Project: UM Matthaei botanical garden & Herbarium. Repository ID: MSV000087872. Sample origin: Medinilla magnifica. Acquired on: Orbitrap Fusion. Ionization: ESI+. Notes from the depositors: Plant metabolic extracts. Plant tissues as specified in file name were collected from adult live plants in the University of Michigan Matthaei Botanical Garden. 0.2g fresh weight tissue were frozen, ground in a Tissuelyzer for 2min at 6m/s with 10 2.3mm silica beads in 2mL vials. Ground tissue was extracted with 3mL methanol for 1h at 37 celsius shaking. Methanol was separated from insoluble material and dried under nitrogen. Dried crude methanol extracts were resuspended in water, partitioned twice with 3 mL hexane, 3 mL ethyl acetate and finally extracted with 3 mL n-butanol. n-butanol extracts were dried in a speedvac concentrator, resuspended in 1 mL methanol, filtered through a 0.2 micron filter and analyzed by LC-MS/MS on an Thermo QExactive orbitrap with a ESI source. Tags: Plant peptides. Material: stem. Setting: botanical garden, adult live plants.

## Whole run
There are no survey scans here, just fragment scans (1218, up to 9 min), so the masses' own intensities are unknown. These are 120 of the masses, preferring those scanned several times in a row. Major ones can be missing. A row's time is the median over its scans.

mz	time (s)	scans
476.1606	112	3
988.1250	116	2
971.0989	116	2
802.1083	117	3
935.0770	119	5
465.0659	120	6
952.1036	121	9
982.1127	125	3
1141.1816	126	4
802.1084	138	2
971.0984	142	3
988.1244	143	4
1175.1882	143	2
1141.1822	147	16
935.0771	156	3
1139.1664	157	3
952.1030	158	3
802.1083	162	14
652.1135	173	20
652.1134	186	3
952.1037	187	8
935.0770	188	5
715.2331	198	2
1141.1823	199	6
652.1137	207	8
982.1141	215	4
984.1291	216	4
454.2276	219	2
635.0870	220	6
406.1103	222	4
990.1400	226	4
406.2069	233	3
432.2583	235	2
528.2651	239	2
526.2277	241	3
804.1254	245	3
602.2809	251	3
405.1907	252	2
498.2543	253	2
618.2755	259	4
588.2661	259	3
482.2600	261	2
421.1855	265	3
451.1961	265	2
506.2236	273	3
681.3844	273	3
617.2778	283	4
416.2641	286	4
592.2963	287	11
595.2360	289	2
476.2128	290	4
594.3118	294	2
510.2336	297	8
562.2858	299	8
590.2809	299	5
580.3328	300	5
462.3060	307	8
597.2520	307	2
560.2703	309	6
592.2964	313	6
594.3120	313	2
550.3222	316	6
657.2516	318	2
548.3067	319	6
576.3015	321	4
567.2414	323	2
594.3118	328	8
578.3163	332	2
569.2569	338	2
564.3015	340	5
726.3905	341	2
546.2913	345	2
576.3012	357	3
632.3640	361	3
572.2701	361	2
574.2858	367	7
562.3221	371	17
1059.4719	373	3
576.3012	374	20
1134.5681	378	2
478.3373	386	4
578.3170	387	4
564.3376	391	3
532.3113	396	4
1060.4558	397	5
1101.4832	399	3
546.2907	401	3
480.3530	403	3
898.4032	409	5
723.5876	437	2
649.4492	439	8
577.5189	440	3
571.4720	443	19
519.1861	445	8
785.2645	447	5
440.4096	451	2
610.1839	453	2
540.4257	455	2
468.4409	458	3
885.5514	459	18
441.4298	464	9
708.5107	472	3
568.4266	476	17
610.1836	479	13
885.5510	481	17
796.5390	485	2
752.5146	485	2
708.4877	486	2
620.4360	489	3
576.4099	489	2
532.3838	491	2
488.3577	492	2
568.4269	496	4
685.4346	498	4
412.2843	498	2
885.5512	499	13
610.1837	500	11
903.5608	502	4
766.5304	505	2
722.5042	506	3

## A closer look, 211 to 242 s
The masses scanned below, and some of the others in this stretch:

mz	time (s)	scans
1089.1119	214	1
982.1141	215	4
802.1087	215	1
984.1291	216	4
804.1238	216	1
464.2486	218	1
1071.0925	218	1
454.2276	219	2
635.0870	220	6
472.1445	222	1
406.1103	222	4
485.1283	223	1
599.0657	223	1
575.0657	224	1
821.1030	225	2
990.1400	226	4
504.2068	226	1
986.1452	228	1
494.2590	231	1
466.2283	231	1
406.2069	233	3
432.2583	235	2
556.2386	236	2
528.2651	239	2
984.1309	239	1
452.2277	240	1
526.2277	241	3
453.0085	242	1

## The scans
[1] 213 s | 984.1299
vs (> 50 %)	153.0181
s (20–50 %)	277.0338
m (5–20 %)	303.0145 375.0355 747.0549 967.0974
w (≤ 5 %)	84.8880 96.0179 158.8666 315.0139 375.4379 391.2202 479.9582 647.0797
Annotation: Best ion formula, uncertain: C42H34NO27+.
Peak formulas, by exact mass: 747.0549 C27H23O25+ | 375.0355 C17H11O10+ | 277.0338 C13H9O7+ | 153.0181 C7H5O4+

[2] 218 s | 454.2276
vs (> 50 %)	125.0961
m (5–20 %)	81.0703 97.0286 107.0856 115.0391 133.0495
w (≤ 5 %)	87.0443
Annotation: C19H36NO11+; most likely C19H32O11 as [M+NH4]+. No structure assigned.
Peak formulas, by exact mass: 133.0495 C5H9O4+ | 125.0961 C8H13O+ | 115.0391 C5H7O3+ | 107.0856 C8H11+ | 97.0286 C5H5O2+ | 87.0443 C4H7O2+ | 81.0703 C6H9+
Structure candidates for C19H32O11 [M+NH4]+, most likely first: CC(=O)CCC=C(C)COC1OC(COC2OCC(O)(CO)C2O)C(O)C(O)C1O (in silico), p=0.15 | not listed, p=0.85

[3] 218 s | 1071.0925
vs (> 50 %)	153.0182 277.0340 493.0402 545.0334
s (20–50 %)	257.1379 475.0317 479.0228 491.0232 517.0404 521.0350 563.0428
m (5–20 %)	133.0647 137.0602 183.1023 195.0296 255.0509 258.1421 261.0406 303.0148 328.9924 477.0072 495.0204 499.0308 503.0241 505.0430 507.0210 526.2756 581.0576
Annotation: Best ion formula, uncertain: C48H31O29+. Class: Tannins.
Peak formulas, by exact mass: 505.0430 C25H13O12+ | 493.0402 C24H13O12+ | 277.0340 C13H9O7+ | 261.0406 C13H9O6+ | 255.0509 C11H11O7+ | 195.0296 C9H7O5+ | 153.0182 C7H5O4+ | 137.0602 C8H9O2+ | 133.0647 C9H9O+

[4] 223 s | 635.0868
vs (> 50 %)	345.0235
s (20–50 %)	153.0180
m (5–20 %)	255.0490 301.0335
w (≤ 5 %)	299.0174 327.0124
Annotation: C27H23O18+; most likely C27H22O18 as [M+H]+. No structure assigned. Class: Tannins.
Peak formulas, by exact mass: 345.0235 C16H9O9+ | 301.0335 C15H9O7+ | 255.0490 C11H11O7+ | 153.0180 C7H5O4+
Structure candidates for C27H22O18 [M+H]+, most likely first: Punicacortein A, O=C(OC(CO)C(O)C1OC(=O)c2cc(O)c(O)c(O)c2-c2c(O)c(O)c(O)c3c2C(=O)OC1C3O)c1cc(O)c(O)c(O)c1, p=0.06 | Punicacortein B, O=C(OCC(O)C(O)C1OC(=O)c2cc(O)c(O)c(O)c2-c2c(O)c(O)c(O)c3c2C(=O)OC1C3O)c1cc(O)c(O)c(O)c1, p=0.05 | Corilagin, O=C(OC1OC2COC(=O)c3cc(O)c(O)c(O)c3-c3c(cc(O)c(O)c3O)C(=O)OC(C2O)C1O)c1cc(O)c(O)c(O)c1, p=0.03 | not listed, p=0.86

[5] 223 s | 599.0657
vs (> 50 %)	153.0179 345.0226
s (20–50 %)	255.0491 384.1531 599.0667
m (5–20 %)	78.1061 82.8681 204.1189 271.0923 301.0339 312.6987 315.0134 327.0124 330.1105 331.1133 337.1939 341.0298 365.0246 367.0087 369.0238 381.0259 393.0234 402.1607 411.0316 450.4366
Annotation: The ion is C27H19O16+.
Peak formulas, by exact mass: 599.0667 C27H19O16+ precursor | 341.0298 C17H9O8+ | 301.0339 C15H9O7+ | 255.0491 C11H11O7+ | 153.0179 C7H5O4+

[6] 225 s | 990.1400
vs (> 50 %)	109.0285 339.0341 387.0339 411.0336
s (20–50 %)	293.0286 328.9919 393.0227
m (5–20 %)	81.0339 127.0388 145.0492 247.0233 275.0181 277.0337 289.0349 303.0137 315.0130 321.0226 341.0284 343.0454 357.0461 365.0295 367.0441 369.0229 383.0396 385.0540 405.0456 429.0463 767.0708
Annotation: [M+NH4]+ of C41H32O28; a weak lead is O=C(O)CC(C(=O)OC1C2COC(=O)c3cc(O)c(O)c(O)c3-c3c(cc(O)c(O)c3O)C(=O)OC1C(O)C(OC(=O)c1cc(O)c(O)c(O)c1)O2)C1c2c(cc(O)c(O)c2O)C(=O)OC1C(=O)O or something close to it.
Peak formulas, by exact mass: 767.0708 C34H23O21+ | 429.0463 C20H13O11+ | 411.0336 C20H11O10+ | 405.0456 C18H13O11+ | 387.0339 C18H11O10+ | 385.0540 C19H13O9+ | 383.0396 C19H11O9+ | 367.0441 C19H11O8+ | 357.0461 C14H13O11+ | 343.0454 C17H11O8+ | 341.0284 C17H9O8+ | 339.0341 C14H11O10+ | 293.0286 C13H9O8+ | 289.0349 C14H9O7+ | 277.0337 C13H9O7+ | 275.0181 C13H7O7+ | 247.0233 C12H7O6+ | 145.0492 C6H9O4+ | 127.0388 C6H7O3+ | 109.0285 C6H5O2+ | 81.0339 C5H5O+
Structure candidates for C41H32O28 [M+NH4]+, most likely first: O=C(O)CC(C(=O)OC1C2COC(=O)c3cc(O)c(O)c(O)c3-c3c(cc(O)c(O)c3O)C(=O)OC1C(O)C(OC(=O)c1cc(O)c(O)c(O)c1)O2)C1c2c(cc(O)c(O)c2O)C(=O)OC1C(=O)O, p=0.10 | O=C(O)CC(C(=O)OC1C2COC(=O)c3cc(O)c(O)c(O)c3-c3c(cc(O)c(O)c3O)C(=O)OC1C(O)C(OC(=O)c1cc(O)c(O)c(O)c1)O2)C1c2c(C(=O)O)cc(O)c(O)c2OC(=O)C1O, p=0.06 | not listed, p=0.84

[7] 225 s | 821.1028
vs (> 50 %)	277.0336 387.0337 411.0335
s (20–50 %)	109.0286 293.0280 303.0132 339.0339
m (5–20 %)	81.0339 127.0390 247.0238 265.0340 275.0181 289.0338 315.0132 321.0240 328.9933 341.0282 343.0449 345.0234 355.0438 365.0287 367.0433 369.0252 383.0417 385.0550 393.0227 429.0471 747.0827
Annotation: C34H29O24+; most likely C34H28O24 as [M+H]+. No structure assigned. Class: Tannins.
Peak formulas, by exact mass: 429.0471 C20H13O11+ | 411.0335 C20H11O10+ | 387.0337 C18H11O10+ | 385.0550 C19H13O9+ | 383.0417 C19H11O9+ | 367.0433 C19H11O8+ | 355.0438 C18H11O8+ | 345.0234 C16H9O9+ | 343.0449 C17H11O8+ | 341.0282 C17H9O8+ | 339.0339 C14H11O10+ | 321.0240 C14H9O9+ | 293.0280 C13H9O8+ | 289.0338 C14H9O7+ | 277.0336 C13H9O7+ | 275.0181 C13H7O7+ | 265.0340 C12H9O7+ | 247.0238 C12H7O6+ | 127.0390 C6H7O3+ | 109.0286 C6H5O2+ | 81.0339 C5H5O+

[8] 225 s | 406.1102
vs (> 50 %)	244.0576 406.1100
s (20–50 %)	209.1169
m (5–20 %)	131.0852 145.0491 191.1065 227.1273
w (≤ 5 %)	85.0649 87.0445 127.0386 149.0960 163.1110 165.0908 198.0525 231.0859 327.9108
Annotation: Best ion formula, uncertain: C17H21NNaO9+. Another ion of the same compound would help confirm this.
Peak formulas, by exact mass: 406.1100 C17H21NNaO9+ precursor | 244.0576 C11H11NNaO4+ | 227.1273 C12H19O4+ | 209.1169 C12H17O3+ | 198.0525 C10H9NNaO2+ | 191.1065 C12H15O2+ | 149.0960 C10H13O+ | 145.0491 C6H9O4+ | 131.0852 C10H11+

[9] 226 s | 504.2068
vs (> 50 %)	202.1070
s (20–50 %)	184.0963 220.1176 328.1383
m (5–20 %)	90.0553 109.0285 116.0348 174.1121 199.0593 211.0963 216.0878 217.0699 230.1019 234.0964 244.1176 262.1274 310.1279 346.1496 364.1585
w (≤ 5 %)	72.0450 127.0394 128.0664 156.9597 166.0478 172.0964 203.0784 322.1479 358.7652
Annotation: Formula candidates: C22H34NO12+, score 0.87. Under C22H34NO12+: assigned product ions: 346.1496 C15H24NO8+, 328.1383 C15H22NO7+, 310.1279 C15H20NO6+, 262.1274 C11H20NO6+, 244.1176 C11H18NO5+, 234.0964 C9H16NO6+, 230.1019 C10H16NO5+, 220.1176 C9H18NO5+, 217.0699 C9H13O6+, 216.0878 C9H14NO5+, 211.0963 C11H15O4+, 202.1070 C9H16NO4+, 199.0593 C9H11O5+, 184.0963 C9H14NO3+, 174.1121 C8H16NO3+, 172.0964 C8H14NO3+, 127.0394 C6H7O3+, 109.0285 C6H5O2+. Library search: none.

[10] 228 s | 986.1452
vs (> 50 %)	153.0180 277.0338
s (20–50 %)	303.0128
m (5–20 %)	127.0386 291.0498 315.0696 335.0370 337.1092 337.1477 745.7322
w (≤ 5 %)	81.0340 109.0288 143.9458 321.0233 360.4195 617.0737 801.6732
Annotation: C42H36NO27+; most likely C42H32O27 as [M+NH4]+. No structure assigned. Class: Tannins.
Peak formulas, by exact mass: 291.0498 C14H11O7+ | 277.0338 C13H9O7+ | 153.0180 C7H5O4+ | 127.0386 C6H7O3+ | 81.0340 C5H5O+
Structure candidates for C42H32O27 [M+NH4]+, most likely first: COC(=O)c1cc(O)c(O)c(O)c1Oc1cc(C(=O)OC2OC3COC(=O)c4cc(O)c(O)c(O)c4-c4c(cc(O)c(O)c4O)C(=O)OC3C(OC(=O)c3cc(O)c(O)c(O)c3)C2O)cc(O)c1O (in silico), p=0.09 | COC(=O)CC1C(=O)OC2C3COC(=O)c4cc(O)c(O)c(O)c4-c4c(cc(O)c(O)c4O)C(=O)OC2C(OC(=O)c2cc(O)c(O)c4c2C1C(O)C(=O)O4)C(OC(=O)c1cc(O)c(O)c(O)c1)O3, p=0.05 | COC1OC2COC(=O)c3cc(O)c(O)c(O)c3-c3c(cc(O)c(O)c3O)C(=O)OC2C(OC(=O)c2cc(O)c(O)c(O)c2)C1OC(=O)c1cc(O)c(O)c(O)c1Oc1cc(C(=O)O)cc(O)c1O, p=0.04 | not listed, p=0.82

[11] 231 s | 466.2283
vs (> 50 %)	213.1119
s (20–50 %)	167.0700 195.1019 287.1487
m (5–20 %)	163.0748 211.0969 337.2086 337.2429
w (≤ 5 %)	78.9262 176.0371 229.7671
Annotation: C20H36NO11+; most likely C20H32O11 as [M+NH4]+. No structure assigned.
Peak formulas, by exact mass: 287.1487 C14H23O6+ | 213.1119 C11H17O4+ | 211.0969 C11H15O4+ | 195.1019 C11H15O3+ | 167.0700 C9H11O3+ | 163.0748 C10H11O2+
Structure candidates for C20H32O11 [M+NH4]+, most likely first: COc1cc(CCCO)cc(OC)c1OC(CO)COC1OC(CO)C(O)C(O)C1O (in silico), p=0.14 | COc1cc(OC(CO)COC2OC(CO)C(O)C(O)C2O)c(OC)cc1CCCO, p=0.06 | not listed, p=0.80

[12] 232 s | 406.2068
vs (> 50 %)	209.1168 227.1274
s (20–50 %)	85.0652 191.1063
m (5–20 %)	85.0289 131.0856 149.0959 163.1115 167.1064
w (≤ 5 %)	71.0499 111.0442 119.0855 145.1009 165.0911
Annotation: 12:4+3O fatty acyl hexoside, C18H28O9, [M+NH4]+, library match (level 2). SMILES O=C(O)CC1CCC(=O)C1CC=CCCOC1OC(CO)C(O)C(O)C1O No standard was run, so an isomer is possible.
Peak formulas, by exact mass: 227.1274 C12H19O4+ | 209.1168 C12H17O3+ | 191.1063 C12H15O2+ | 167.1064 C10H15O2+ | 165.0911 C10H13O2+ | 163.1115 C11H15O+ | 149.0959 C10H13O+ | 145.1009 C11H13+ | 131.0856 C10H11+ | 111.0442 C6H7O2+ | 85.0652 C5H9O+ | 85.0289 C4H5O2+ | 71.0499 C4H7O+

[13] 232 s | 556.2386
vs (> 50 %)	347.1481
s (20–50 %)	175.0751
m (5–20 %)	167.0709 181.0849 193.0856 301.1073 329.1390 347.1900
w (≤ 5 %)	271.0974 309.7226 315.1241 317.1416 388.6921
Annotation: C26H38NO12+; most likely C26H34O12 as [M+NH4]+. No structure assigned.
Peak formulas, by exact mass: 347.1481 C19H23O6+ | 329.1390 C19H21O5+ | 315.1241 C18H19O5+ | 301.1073 C17H17O5+ | 193.0856 C11H13O3+ | 175.0751 C11H11O2+ | 167.0709 C9H11O3+

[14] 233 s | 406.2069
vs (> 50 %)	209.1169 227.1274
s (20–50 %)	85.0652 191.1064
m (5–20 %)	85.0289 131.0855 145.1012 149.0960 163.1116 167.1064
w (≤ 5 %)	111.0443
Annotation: C18H28O9, seen as [M+NH4]+. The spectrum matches 12:4+3O fatty acyl hexoside, O=C(O)CC1CCC(=O)C1CC=CCCOC1OC(CO)C(O)C(O)C1O (MSI level 2). A positional isomer or stereoisomer could give the same spectrum.
Peak formulas, by exact mass: 227.1274 C12H19O4+ | 209.1169 C12H17O3+ | 191.1064 C12H15O2+ | 167.1064 C10H15O2+ | 163.1116 C11H15O+ | 149.0960 C10H13O+ | 145.1012 C11H13+ | 131.0855 C10H11+ | 111.0443 C6H7O2+ | 85.0652 C5H9O+ | 85.0289 C4H5O2+

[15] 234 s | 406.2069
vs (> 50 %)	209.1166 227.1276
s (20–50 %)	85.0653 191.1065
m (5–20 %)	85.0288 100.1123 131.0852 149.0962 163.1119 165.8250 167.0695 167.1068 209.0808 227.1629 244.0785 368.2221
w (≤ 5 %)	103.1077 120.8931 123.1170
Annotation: The ion is C18H32NO9+.
Peak formulas, by exact mass: 227.1276 C12H19O4+ | 209.1166 C12H17O3+ | 209.0808 C11H13O4+ | 191.1065 C12H15O2+ | 167.1068 C10H15O2+ | 167.0695 C9H11O3+ | 163.1119 C11H15O+ | 149.0962 C10H13O+ | 131.0852 C10H11+ | 123.1170 C9H15+ | 85.0653 C5H9O+ | 85.0288 C4H5O2+

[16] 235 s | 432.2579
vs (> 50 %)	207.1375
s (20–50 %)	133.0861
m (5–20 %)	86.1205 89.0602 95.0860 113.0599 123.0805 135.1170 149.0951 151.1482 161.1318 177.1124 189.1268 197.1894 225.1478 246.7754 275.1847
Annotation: C21H38NO8+; most likely C21H34O8 as [M+NH4]+. No structure assigned.
Peak formulas, by exact mass: 275.1847 C14H27O5+ | 225.1478 C13H21O3+ | 207.1375 C13H19O2+ | 197.1894 C13H25O+ | 189.1268 C13H17O+ | 177.1124 C8H17O4+ | 161.1318 C12H17+ | 151.1482 C11H19+ | 135.1170 C10H15+ | 133.0861 C6H13O3+ | 123.0805 C8H11O+ | 113.0599 C6H9O2+ | 95.0860 C7H11+ | 89.0602 C4H9O2+

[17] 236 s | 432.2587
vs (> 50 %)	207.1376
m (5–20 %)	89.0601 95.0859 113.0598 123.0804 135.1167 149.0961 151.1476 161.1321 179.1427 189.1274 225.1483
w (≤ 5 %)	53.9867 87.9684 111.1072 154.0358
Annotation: C21H38NO8+; most likely C21H34O8 as [M+NH4]+. No structure assigned.
Peak formulas, by exact mass: 225.1483 C13H21O3+ | 207.1376 C13H19O2+ | 189.1274 C13H17O+ | 179.1427 C12H19O+ | 161.1321 C12H17+ | 151.1476 C11H19+ | 149.0961 C10H13O+ | 135.1167 C10H15+ | 123.0804 C8H11O+ | 113.0598 C6H9O2+ | 95.0859 C7H11+ | 89.0601 C4H9O2+

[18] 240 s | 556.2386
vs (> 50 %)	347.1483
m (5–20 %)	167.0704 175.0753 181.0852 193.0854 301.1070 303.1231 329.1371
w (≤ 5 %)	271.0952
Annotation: C26H38NO12+; most likely C26H34O12 as [M+NH4]+. No structure assigned. Class: 2-arylbenzofuran flavonoids.
Peak formulas, by exact mass: 347.1483 C19H23O6+ | 329.1371 C19H21O5+ | 303.1231 C17H19O5+ | 301.1070 C17H17O5+ | 193.0854 C11H13O3+ | 181.0852 C10H13O3+ | 175.0753 C11H11O2+ | 167.0704 C9H11O3+

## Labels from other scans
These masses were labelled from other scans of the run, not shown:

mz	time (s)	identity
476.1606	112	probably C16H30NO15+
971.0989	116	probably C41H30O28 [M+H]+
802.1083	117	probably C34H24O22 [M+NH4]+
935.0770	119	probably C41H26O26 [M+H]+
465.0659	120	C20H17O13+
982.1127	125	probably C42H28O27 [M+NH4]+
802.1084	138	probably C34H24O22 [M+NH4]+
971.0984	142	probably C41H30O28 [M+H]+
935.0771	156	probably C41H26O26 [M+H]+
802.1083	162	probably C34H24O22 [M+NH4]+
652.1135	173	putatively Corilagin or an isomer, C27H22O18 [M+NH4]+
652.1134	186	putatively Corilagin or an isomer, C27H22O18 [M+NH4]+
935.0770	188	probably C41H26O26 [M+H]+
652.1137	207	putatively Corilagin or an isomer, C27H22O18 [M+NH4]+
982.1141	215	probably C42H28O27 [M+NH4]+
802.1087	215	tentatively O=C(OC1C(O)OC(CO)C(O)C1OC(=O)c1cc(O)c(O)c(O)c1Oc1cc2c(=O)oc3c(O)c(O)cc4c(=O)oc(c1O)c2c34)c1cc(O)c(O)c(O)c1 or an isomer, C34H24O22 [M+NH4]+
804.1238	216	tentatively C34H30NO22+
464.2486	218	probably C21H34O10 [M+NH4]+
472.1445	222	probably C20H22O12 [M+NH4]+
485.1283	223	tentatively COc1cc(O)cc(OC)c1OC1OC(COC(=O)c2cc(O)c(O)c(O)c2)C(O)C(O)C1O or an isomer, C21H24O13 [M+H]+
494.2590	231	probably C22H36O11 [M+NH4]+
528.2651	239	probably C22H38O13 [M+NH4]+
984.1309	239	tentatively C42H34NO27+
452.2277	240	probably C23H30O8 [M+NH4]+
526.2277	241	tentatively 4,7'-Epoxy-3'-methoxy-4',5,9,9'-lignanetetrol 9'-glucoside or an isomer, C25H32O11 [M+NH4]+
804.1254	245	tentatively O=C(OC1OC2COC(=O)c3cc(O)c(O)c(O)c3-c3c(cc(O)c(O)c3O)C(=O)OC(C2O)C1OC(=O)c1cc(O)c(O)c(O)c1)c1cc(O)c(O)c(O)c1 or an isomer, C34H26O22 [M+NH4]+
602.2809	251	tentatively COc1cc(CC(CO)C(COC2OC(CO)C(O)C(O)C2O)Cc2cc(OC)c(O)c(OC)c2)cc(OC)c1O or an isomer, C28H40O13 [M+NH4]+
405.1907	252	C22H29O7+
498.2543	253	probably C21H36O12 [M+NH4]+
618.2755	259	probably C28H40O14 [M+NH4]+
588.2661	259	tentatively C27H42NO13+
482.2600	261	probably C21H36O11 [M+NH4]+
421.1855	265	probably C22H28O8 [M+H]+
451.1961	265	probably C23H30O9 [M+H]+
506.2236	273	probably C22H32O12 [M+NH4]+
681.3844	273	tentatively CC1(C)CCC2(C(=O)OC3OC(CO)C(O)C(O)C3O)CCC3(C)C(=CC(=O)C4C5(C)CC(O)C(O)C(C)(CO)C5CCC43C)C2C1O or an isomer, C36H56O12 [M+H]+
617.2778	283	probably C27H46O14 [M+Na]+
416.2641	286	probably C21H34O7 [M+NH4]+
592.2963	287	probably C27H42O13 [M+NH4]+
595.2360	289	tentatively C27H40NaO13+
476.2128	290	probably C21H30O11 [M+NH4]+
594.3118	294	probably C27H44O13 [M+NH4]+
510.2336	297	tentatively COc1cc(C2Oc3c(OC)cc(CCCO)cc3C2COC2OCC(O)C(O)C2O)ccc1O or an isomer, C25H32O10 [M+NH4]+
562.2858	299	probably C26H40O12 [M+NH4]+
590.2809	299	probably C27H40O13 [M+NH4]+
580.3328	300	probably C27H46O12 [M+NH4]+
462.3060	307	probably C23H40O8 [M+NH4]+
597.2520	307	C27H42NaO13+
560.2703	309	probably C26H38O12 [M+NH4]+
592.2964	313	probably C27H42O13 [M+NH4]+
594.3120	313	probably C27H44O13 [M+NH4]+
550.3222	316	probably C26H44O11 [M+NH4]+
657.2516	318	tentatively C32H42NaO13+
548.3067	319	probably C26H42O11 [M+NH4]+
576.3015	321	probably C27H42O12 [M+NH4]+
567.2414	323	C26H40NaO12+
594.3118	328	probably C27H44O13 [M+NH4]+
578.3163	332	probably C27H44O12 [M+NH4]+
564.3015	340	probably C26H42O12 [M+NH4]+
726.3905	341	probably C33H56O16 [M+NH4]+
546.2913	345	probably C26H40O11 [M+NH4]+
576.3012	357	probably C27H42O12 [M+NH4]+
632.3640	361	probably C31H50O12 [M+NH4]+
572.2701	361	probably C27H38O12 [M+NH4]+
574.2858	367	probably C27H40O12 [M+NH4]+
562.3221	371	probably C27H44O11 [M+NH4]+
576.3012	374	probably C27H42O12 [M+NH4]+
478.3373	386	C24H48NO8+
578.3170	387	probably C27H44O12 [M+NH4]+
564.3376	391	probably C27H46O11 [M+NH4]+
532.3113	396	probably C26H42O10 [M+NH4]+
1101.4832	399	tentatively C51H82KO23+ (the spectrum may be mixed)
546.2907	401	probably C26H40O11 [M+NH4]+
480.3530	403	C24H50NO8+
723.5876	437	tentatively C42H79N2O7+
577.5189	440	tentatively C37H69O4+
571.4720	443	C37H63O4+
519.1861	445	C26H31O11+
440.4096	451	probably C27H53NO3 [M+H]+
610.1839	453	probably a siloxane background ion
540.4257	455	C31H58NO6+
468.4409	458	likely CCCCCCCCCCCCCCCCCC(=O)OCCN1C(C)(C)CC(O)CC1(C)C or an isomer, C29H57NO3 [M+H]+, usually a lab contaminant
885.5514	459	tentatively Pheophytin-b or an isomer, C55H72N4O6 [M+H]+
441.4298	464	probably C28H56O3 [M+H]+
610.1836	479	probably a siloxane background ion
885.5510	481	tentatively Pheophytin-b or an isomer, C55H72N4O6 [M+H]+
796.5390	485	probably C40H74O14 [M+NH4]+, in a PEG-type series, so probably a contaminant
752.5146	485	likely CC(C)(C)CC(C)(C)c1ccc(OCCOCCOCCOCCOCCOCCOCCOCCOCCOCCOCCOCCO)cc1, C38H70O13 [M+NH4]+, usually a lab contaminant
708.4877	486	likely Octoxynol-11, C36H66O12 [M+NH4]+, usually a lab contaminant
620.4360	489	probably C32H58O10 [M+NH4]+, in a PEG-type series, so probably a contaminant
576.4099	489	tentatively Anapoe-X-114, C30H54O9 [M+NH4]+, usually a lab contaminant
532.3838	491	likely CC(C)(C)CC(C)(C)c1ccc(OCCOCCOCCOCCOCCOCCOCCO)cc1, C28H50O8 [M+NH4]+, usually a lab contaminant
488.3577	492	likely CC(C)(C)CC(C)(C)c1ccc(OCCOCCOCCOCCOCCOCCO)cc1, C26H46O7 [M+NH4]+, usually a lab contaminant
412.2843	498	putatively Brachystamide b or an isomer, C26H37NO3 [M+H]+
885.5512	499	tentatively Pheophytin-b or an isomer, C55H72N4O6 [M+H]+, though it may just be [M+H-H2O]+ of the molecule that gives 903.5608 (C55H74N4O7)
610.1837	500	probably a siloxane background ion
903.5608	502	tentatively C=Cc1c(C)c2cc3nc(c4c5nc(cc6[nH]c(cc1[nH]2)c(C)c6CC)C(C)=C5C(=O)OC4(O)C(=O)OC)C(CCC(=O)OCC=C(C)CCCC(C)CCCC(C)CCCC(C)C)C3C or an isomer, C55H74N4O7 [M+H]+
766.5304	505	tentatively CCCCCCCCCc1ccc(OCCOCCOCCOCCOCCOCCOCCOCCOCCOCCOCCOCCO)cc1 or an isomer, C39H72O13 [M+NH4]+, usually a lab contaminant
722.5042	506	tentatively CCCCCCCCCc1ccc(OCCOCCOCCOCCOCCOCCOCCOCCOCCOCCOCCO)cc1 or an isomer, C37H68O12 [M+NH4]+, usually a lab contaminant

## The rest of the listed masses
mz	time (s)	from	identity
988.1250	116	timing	probably [M+NH4]+ of the molecule that gives 971.0989 (C41H30O28)
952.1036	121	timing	probably [M+NH4]+ of the molecule that gives 935.0770 (C41H26O26)
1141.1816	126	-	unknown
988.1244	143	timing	probably [M+NH4]+ of the molecule that gives 971.0984 (C41H30O28)
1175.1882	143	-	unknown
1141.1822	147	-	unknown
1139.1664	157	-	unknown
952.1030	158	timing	probably [M+NH4]+ of the molecule that gives 935.0771 (C41H26O26)
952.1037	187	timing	probably [M+NH4]+ of the molecule that gives 935.0770 (C41H26O26)
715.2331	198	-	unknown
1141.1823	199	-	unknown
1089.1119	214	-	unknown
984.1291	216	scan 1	tentatively C42H34NO27+
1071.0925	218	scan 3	tentatively C48H31O29+
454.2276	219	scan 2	probably C19H32O11 [M+NH4]+
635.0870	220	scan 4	probably C27H22O18 [M+H]+
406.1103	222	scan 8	tentatively C17H21NNaO9+
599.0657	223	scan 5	C27H19O16+
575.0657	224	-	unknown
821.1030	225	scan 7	probably C34H28O24 [M+H]+
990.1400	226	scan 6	tentatively O=C(O)CC(C(=O)OC1C2COC(=O)c3cc(O)c(O)c(O)c3-c3c(cc(O)c(O)c3O)C(=O)OC1C(O)C(OC(=O)c1cc(O)c(O)c(O)c1)O2)C1c2c(cc(O)c(O)c2O)C(=O)OC1C(=O)O or an isomer, C41H32O28 [M+NH4]+
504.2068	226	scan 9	unknown
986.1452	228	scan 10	probably C42H32O27 [M+NH4]+
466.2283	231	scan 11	probably C20H32O11 [M+NH4]+
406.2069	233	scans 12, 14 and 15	putatively 12:4+3O fatty acyl hexoside or an isomer, C18H28O9 [M+NH4]+
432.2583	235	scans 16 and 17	probably C21H34O8 [M+NH4]+
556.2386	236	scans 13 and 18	probably C26H34O12 [M+NH4]+
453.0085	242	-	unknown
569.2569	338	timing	probably [M+Na]+ of the molecule that gives 564.3015 (C26H42O12)
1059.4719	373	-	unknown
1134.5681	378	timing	probably [2M+NH4]+ of the molecule that gives 576.3012 (C27H42O12)
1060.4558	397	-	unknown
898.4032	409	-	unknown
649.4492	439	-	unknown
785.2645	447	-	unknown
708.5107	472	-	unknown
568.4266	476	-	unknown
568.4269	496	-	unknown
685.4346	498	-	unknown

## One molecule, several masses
- At 116 s, 2 masses probably come from one molecule, C41H30O28: 971.0989 [M+H]+ and 988.1250 [M+NH4]+.
- At 119 s, 2 masses probably come from one molecule, C41H26O26: 935.0770 [M+H]+ and 952.1036 [M+NH4]+.
- At 142 s, 2 masses probably come from one molecule, C41H30O28: 971.0984 [M+H]+ and 988.1244 [M+NH4]+.
- At 156 s, 2 masses probably come from one molecule, C41H26O26: 935.0771 [M+H]+ and 952.1030 [M+NH4]+.
- At 188 s, 2 masses probably come from one molecule, C41H26O26: 935.0770 [M+H]+ and 952.1037 [M+NH4]+.
- At 340 s, 2 masses probably come from one molecule, C26H42O12: 564.3015 [M+NH4]+ and 569.2569 [M+Na]+.
- At 374 s, 2 masses probably come from one molecule, C27H42O12: 576.3012 [M+NH4]+ and 1134.5681 [2M+NH4]+.